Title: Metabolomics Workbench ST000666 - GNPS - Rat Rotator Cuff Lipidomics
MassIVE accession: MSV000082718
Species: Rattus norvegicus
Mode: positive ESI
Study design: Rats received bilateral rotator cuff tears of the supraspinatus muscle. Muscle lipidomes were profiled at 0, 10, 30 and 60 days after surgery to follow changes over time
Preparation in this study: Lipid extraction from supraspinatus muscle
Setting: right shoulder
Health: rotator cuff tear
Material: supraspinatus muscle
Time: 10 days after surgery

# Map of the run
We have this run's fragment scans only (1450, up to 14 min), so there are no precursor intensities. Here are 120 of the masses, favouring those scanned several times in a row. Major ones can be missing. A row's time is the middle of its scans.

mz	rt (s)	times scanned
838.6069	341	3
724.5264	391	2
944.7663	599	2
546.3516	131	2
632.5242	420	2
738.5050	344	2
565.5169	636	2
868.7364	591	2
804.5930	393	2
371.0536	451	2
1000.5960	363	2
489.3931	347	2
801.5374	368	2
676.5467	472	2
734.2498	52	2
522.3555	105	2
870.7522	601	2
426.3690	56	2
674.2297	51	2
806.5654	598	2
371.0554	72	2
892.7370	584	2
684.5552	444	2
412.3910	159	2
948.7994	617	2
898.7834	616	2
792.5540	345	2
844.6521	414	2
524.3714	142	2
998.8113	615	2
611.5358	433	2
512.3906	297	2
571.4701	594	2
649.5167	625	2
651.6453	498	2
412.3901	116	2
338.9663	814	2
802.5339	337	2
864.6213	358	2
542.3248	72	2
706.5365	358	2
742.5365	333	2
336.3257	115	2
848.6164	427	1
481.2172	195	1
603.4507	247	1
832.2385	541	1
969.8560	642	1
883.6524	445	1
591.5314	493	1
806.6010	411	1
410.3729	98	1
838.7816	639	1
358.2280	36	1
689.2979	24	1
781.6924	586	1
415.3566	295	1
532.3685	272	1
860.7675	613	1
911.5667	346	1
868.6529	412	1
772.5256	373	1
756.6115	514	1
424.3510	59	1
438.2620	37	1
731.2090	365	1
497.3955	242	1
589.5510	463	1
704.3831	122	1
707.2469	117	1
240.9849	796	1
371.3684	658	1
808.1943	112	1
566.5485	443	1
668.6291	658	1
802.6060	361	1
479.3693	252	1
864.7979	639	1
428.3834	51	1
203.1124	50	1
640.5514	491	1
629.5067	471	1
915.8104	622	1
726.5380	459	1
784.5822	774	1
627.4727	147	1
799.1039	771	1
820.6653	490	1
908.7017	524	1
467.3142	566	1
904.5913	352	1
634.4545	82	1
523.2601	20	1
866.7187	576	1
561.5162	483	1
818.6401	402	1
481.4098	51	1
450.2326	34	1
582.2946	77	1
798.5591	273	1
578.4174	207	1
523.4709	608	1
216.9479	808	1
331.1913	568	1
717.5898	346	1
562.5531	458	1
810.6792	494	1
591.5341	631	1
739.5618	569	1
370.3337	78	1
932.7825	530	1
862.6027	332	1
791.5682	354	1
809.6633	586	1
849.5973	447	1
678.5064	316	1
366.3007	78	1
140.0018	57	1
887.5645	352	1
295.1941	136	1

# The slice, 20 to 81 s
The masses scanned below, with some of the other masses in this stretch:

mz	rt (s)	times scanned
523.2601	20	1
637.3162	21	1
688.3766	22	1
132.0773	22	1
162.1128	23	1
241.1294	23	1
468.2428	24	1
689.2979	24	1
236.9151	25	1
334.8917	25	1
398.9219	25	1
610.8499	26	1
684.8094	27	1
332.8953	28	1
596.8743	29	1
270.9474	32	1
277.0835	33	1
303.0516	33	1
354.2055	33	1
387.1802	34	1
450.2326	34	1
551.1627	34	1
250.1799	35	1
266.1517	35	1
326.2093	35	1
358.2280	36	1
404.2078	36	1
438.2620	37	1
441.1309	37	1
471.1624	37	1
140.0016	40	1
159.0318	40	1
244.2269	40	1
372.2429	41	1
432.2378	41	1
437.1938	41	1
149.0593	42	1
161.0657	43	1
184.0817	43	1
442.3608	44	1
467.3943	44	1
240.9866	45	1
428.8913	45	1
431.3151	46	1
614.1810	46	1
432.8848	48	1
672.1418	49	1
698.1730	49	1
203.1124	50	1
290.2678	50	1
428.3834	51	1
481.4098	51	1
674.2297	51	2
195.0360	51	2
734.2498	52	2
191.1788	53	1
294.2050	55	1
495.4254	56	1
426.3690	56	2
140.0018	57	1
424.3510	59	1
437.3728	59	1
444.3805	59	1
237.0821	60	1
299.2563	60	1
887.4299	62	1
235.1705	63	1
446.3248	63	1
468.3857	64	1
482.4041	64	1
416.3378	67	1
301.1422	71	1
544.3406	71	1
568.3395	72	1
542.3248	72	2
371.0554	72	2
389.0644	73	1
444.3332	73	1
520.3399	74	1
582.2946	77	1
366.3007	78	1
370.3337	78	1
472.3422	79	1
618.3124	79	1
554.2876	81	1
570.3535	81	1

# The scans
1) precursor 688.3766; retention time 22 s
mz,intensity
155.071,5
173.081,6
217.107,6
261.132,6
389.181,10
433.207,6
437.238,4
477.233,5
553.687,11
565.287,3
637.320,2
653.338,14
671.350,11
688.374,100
Losses from the precursor: NH3 to 671.350. Fragments with one fitting formula: 155.071 C8H11O3+.

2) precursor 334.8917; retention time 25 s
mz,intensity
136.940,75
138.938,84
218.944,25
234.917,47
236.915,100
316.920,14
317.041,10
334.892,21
Likely inorganic or metal-containing ion.

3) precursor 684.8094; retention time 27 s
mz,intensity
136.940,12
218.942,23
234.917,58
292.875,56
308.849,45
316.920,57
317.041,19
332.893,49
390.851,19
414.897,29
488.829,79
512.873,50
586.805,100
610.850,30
Likely inorganic or metal-containing ion.

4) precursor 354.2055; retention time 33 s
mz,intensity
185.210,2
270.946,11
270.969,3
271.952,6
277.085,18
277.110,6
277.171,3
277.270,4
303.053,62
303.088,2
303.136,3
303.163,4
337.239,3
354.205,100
Ion formula probably C22H28NO3+.

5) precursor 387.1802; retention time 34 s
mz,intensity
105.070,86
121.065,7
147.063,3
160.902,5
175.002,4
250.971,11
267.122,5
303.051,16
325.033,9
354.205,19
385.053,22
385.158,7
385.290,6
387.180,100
[M+H]+ of C22H26O6; best candidate, uncertain: Cc1ccc(C2OC3COC(c4ccc(C)cc4)OC3C(C(O)CO)O2)cc1.
Peak assignments: m/z 105.070 C8H9+; m/z 121.065 C8H9O+; m/z 267.122 C14H19O5+; m/z 387.180 C22H27O6+ (precursor)
Possible structures for C22H26O6 [M+H]+ (probability): Cc1ccc(C2OC3COC(c4ccc(C)cc4)OC3C(C(O)CO)O2)cc1 0.54; not listed 0.46

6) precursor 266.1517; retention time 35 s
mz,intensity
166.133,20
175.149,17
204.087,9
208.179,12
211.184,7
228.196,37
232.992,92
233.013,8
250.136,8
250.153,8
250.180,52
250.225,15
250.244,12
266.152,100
Ion formula probably C13H25KNO2+. This ion alone may not settle the call. Much of the strong signal is not assigned to this ion.

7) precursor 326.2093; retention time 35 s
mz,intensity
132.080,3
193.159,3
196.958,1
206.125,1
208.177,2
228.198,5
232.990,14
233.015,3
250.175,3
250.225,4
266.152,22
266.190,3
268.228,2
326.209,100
Losses from the precursor: C2H4O2 to 266.190. Fragments with one fitting formula: 132.080 C9H10N+.

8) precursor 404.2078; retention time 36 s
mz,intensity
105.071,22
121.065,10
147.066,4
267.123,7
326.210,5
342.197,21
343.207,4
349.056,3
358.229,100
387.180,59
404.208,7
Elutes with scan 5, and the two masses fit one molecule, C22H26O6, as [M+H]+ there and [M+NH4]+ here. The ion is then C22H30NO6+.

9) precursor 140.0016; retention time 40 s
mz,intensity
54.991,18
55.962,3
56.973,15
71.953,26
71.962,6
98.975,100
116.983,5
Likely inorganic or metal-containing ion.

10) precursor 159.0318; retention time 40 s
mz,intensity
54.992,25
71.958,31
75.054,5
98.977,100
Likely inorganic or metal-containing ion.

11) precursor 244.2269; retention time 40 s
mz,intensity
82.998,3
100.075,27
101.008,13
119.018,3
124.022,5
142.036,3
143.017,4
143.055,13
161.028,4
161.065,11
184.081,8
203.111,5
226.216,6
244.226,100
Ion C14H30NO2+, likely [M+H]+ of C14H29NO2; structure open.

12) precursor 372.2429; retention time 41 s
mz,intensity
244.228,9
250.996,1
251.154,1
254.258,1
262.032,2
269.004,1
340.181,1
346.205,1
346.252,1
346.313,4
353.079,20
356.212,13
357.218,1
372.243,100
Composition C25H30N3+; not identified further. A better scan would help confirm this.

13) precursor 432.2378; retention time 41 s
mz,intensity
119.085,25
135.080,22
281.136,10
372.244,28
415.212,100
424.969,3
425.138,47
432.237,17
Ion formula probably C24H34NO6+. This ion alone may not settle the call.
Peak assignments: m/z 119.085 C9H11+; m/z 135.080 C9H11O+; m/z 415.212 C24H31O6+ loss of NH3; m/z 432.237 C24H34NO6+ (precursor)

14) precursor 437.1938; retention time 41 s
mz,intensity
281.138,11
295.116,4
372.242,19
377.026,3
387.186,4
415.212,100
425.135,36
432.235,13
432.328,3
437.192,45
Ion formula probably C24H30NaO6+. This ion alone may not settle the call. Much of the strong signal is not assigned to this ion.

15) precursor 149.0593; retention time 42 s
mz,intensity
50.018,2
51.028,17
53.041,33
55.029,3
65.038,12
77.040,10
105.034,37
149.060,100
[M+H-H2O]+ of C9H10O3; best candidate, uncertain: 2-Hydroxyethyl benzoate, O=C(OCCO)c1ccccc1.

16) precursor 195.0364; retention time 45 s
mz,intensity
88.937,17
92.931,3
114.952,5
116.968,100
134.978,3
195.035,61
Likely inorganic or metal-containing ion.

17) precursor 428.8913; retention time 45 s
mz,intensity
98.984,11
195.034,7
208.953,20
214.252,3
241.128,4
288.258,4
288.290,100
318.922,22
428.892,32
Ion formula probably C9H16Cl6O4P+. Much of the strong signal is not assigned to this ion.

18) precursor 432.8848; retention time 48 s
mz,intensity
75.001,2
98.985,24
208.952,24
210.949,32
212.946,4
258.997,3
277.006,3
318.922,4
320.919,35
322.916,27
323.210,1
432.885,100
Likely inorganic or metal-containing ion.

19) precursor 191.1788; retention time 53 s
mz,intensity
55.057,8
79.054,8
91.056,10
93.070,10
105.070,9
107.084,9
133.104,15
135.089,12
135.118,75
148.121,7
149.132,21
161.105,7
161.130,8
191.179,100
Composition C14H23+; not identified further.

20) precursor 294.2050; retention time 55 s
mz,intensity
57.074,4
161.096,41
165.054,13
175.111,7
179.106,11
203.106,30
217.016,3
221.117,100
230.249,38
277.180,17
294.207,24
Composition C17H28NO3+; not identified further.
Peak assignments: m/z 161.096 C11H13O+; m/z 165.054 C9H9O3+; m/z 175.111 C12H15O+; m/z 179.106 C11H15O2+; m/z 221.117 C13H17O3+ loss of C4H11N; m/z 277.180 C17H25O3+ loss of NH3; m/z 294.207 C17H28NO3+ (precursor)

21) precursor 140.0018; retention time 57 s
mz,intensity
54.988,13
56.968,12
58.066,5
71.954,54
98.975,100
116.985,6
Likely inorganic or metal-containing ion.

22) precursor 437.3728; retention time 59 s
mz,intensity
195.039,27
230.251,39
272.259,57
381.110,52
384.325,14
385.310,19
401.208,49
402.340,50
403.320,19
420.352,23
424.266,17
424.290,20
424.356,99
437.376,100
Ion formula probably C26H49N2O3+. A better scan would help confirm this. Much of the strong signal is not assigned to this ion.

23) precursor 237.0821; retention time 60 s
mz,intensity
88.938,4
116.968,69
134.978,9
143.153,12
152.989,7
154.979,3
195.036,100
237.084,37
Likely inorganic or metal-containing ion.

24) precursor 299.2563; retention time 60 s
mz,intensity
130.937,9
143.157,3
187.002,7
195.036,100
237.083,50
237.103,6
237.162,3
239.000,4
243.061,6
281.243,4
Ion formula probably C18H35O3+. A better scan would help confirm this. Much of the strong signal is not assigned to this ion.

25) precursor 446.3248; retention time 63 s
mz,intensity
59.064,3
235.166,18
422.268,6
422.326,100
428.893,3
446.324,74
Ion formula probably C27H44NO4+.

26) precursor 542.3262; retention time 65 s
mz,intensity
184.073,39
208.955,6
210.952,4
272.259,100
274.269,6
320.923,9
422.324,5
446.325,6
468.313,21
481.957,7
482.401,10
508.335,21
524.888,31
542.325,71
Tentatively the lipid LPC 20:5 (C28H48NO7P, [M+H]+). A better scan would help confirm this.
Peak assignments: m/z 184.073 C5H15NO4P+; m/z 272.259 C16H34NO2+; m/z 446.325 C27H44NO4+ loss of CH5O3P; m/z 542.325 C28H49NO7P+ (precursor)

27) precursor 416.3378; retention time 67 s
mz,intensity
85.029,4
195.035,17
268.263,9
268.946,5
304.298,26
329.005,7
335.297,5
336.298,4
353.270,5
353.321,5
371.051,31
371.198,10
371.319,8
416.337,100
Ion formula probably C23H46NO5+. A better scan would help confirm this.

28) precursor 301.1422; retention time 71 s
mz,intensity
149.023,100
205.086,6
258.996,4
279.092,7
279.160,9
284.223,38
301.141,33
Ion formula probably C16H22NaO4+. A better scan would help confirm this.
Peak assignments: m/z 149.023 C8H5O3+; m/z 205.086 C12H13O3+ loss of C4H9NaO; m/z 301.141 C16H22NaO4+ (precursor)

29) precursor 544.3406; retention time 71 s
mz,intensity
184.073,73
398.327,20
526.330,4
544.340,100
Likely the lipid LPC 20:4 (C28H50NO7P, [M+H]+).
Peak assignments: m/z 184.073 C5H15NO4P+; m/z 398.327 C23H44NO4+; m/z 526.330 C28H49NO6P+ loss of H2O; m/z 544.340 C28H51NO7P+ (precursor)

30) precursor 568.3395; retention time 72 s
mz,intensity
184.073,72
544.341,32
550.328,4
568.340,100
Tentatively the lipid LPC 22:6 (C30H50NO7P, [M+H]+).
Peak assignments: m/z 184.073 C5H15NO4P+; m/z 550.328 C30H49NO6P+ loss of H2O; m/z 568.340 C30H51NO7P+ (precursor)

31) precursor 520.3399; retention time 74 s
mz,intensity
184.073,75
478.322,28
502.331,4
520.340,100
Likely the lipid LPC 18:2 (C26H50NO7P, [M+H]+).
Peak assignments: m/z 184.073 C5H15NO4P+; m/z 502.331 C26H49NO6P+ loss of H2O; m/z 520.340 C26H51NO7P+ (precursor)

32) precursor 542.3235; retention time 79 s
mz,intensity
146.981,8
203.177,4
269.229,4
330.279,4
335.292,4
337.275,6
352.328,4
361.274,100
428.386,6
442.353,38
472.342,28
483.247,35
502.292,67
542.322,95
Elutes with scan 31, and together they fit one molecule, C26H50NO7P, as [M+H]+ there and [M+Na]+ here. Without that clue: Formula candidates: C26H50NNaO7P+ 0.18.

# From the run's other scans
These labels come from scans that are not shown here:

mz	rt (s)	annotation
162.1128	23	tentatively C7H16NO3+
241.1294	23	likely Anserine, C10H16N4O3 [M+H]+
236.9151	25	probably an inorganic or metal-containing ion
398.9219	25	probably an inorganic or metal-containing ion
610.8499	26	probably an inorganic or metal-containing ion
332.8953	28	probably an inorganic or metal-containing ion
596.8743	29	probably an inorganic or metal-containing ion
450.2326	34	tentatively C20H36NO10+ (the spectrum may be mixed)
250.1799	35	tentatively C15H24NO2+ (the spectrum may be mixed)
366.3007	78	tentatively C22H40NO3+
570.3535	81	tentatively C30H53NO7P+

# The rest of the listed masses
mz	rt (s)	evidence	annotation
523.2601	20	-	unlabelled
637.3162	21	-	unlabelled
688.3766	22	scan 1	unlabelled
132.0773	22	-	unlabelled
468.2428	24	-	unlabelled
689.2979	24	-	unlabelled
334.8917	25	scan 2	probably an inorganic or metal-containing ion
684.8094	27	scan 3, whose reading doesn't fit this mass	unlabelled
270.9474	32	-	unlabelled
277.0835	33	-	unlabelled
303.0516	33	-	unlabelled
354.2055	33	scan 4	tentatively C22H28NO3+
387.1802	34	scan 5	tentatively Cc1ccc(C2OC3COC(c4ccc(C)cc4)OC3C(C(O)CO)O2)cc1, C22H26O6 [M+H]+
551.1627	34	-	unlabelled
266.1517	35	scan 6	tentatively C13H25KNO2+ (the spectrum may be mixed)
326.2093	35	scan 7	unlabelled
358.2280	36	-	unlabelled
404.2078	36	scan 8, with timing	probably [M+NH4]+ of the molecule that gives 387.1802 (C22H26O6)
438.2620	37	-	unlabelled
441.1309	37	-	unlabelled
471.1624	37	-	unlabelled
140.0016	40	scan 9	probably an inorganic or metal-containing ion
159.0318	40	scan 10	probably an inorganic or metal-containing ion
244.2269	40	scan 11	probably C14H29NO2 [M+H]+
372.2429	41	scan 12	probably C25H30N3+
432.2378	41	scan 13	tentatively C24H34NO6+
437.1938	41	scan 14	tentatively C24H30NaO6+ (the spectrum may be mixed)
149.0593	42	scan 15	tentatively 2-Hydroxyethyl benzoate, C9H10O3 [M+H-H2O]+, usually a lab contaminant
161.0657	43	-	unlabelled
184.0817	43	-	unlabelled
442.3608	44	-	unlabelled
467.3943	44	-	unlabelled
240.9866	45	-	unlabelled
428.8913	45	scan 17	tentatively C9H16Cl6O4P+ (the spectrum may be mixed)
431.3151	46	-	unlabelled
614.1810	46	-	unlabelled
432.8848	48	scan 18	probably an inorganic or metal-containing ion
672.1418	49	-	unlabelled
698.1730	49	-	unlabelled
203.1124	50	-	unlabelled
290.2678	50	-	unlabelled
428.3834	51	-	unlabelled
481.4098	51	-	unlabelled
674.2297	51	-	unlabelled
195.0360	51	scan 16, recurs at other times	probably an inorganic or metal-containing ion (perhaps background, or a peak's tail)
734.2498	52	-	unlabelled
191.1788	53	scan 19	probably C14H23+
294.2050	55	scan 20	C17H28NO3+
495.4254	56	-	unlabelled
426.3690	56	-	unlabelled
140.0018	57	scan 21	probably an inorganic or metal-containing ion
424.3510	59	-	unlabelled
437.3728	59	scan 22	tentatively C26H49N2O3+ (the spectrum may be mixed)
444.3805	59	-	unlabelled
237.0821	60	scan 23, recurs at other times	probably an inorganic or metal-containing ion (perhaps background, or a peak's tail)
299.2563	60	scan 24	tentatively C18H35O3+ (the spectrum may be mixed)
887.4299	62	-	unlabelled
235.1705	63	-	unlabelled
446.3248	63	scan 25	tentatively C27H44NO4+
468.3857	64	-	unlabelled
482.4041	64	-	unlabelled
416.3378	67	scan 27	tentatively C23H46NO5+
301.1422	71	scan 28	tentatively C16H22NaO4+
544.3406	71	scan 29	likely LPC 20:4, C28H50NO7P [M+H]+
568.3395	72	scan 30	tentatively LPC 22:6, C30H50NO7P [M+H]+
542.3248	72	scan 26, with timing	tentatively LPC 20:5, C28H48NO7P [M+H]+, though it may just be [M+Na]+ of the molecule that gives 520.3399 (likely LPC 18:2)
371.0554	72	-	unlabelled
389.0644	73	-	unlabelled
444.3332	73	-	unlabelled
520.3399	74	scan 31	likely LPC 18:2, C26H50NO7P [M+H]+
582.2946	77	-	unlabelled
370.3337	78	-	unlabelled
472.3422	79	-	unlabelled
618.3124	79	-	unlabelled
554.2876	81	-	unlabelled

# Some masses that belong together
- At 34 s, 2 masses probably come from one molecule, tentatively Cc1ccc(C2OC3COC(c4ccc(C)cc4)OC3C(C(O)CO)O2)cc1 (C22H26O6): 387.1802 [M+H]+ and 404.2078 [M+NH4]+.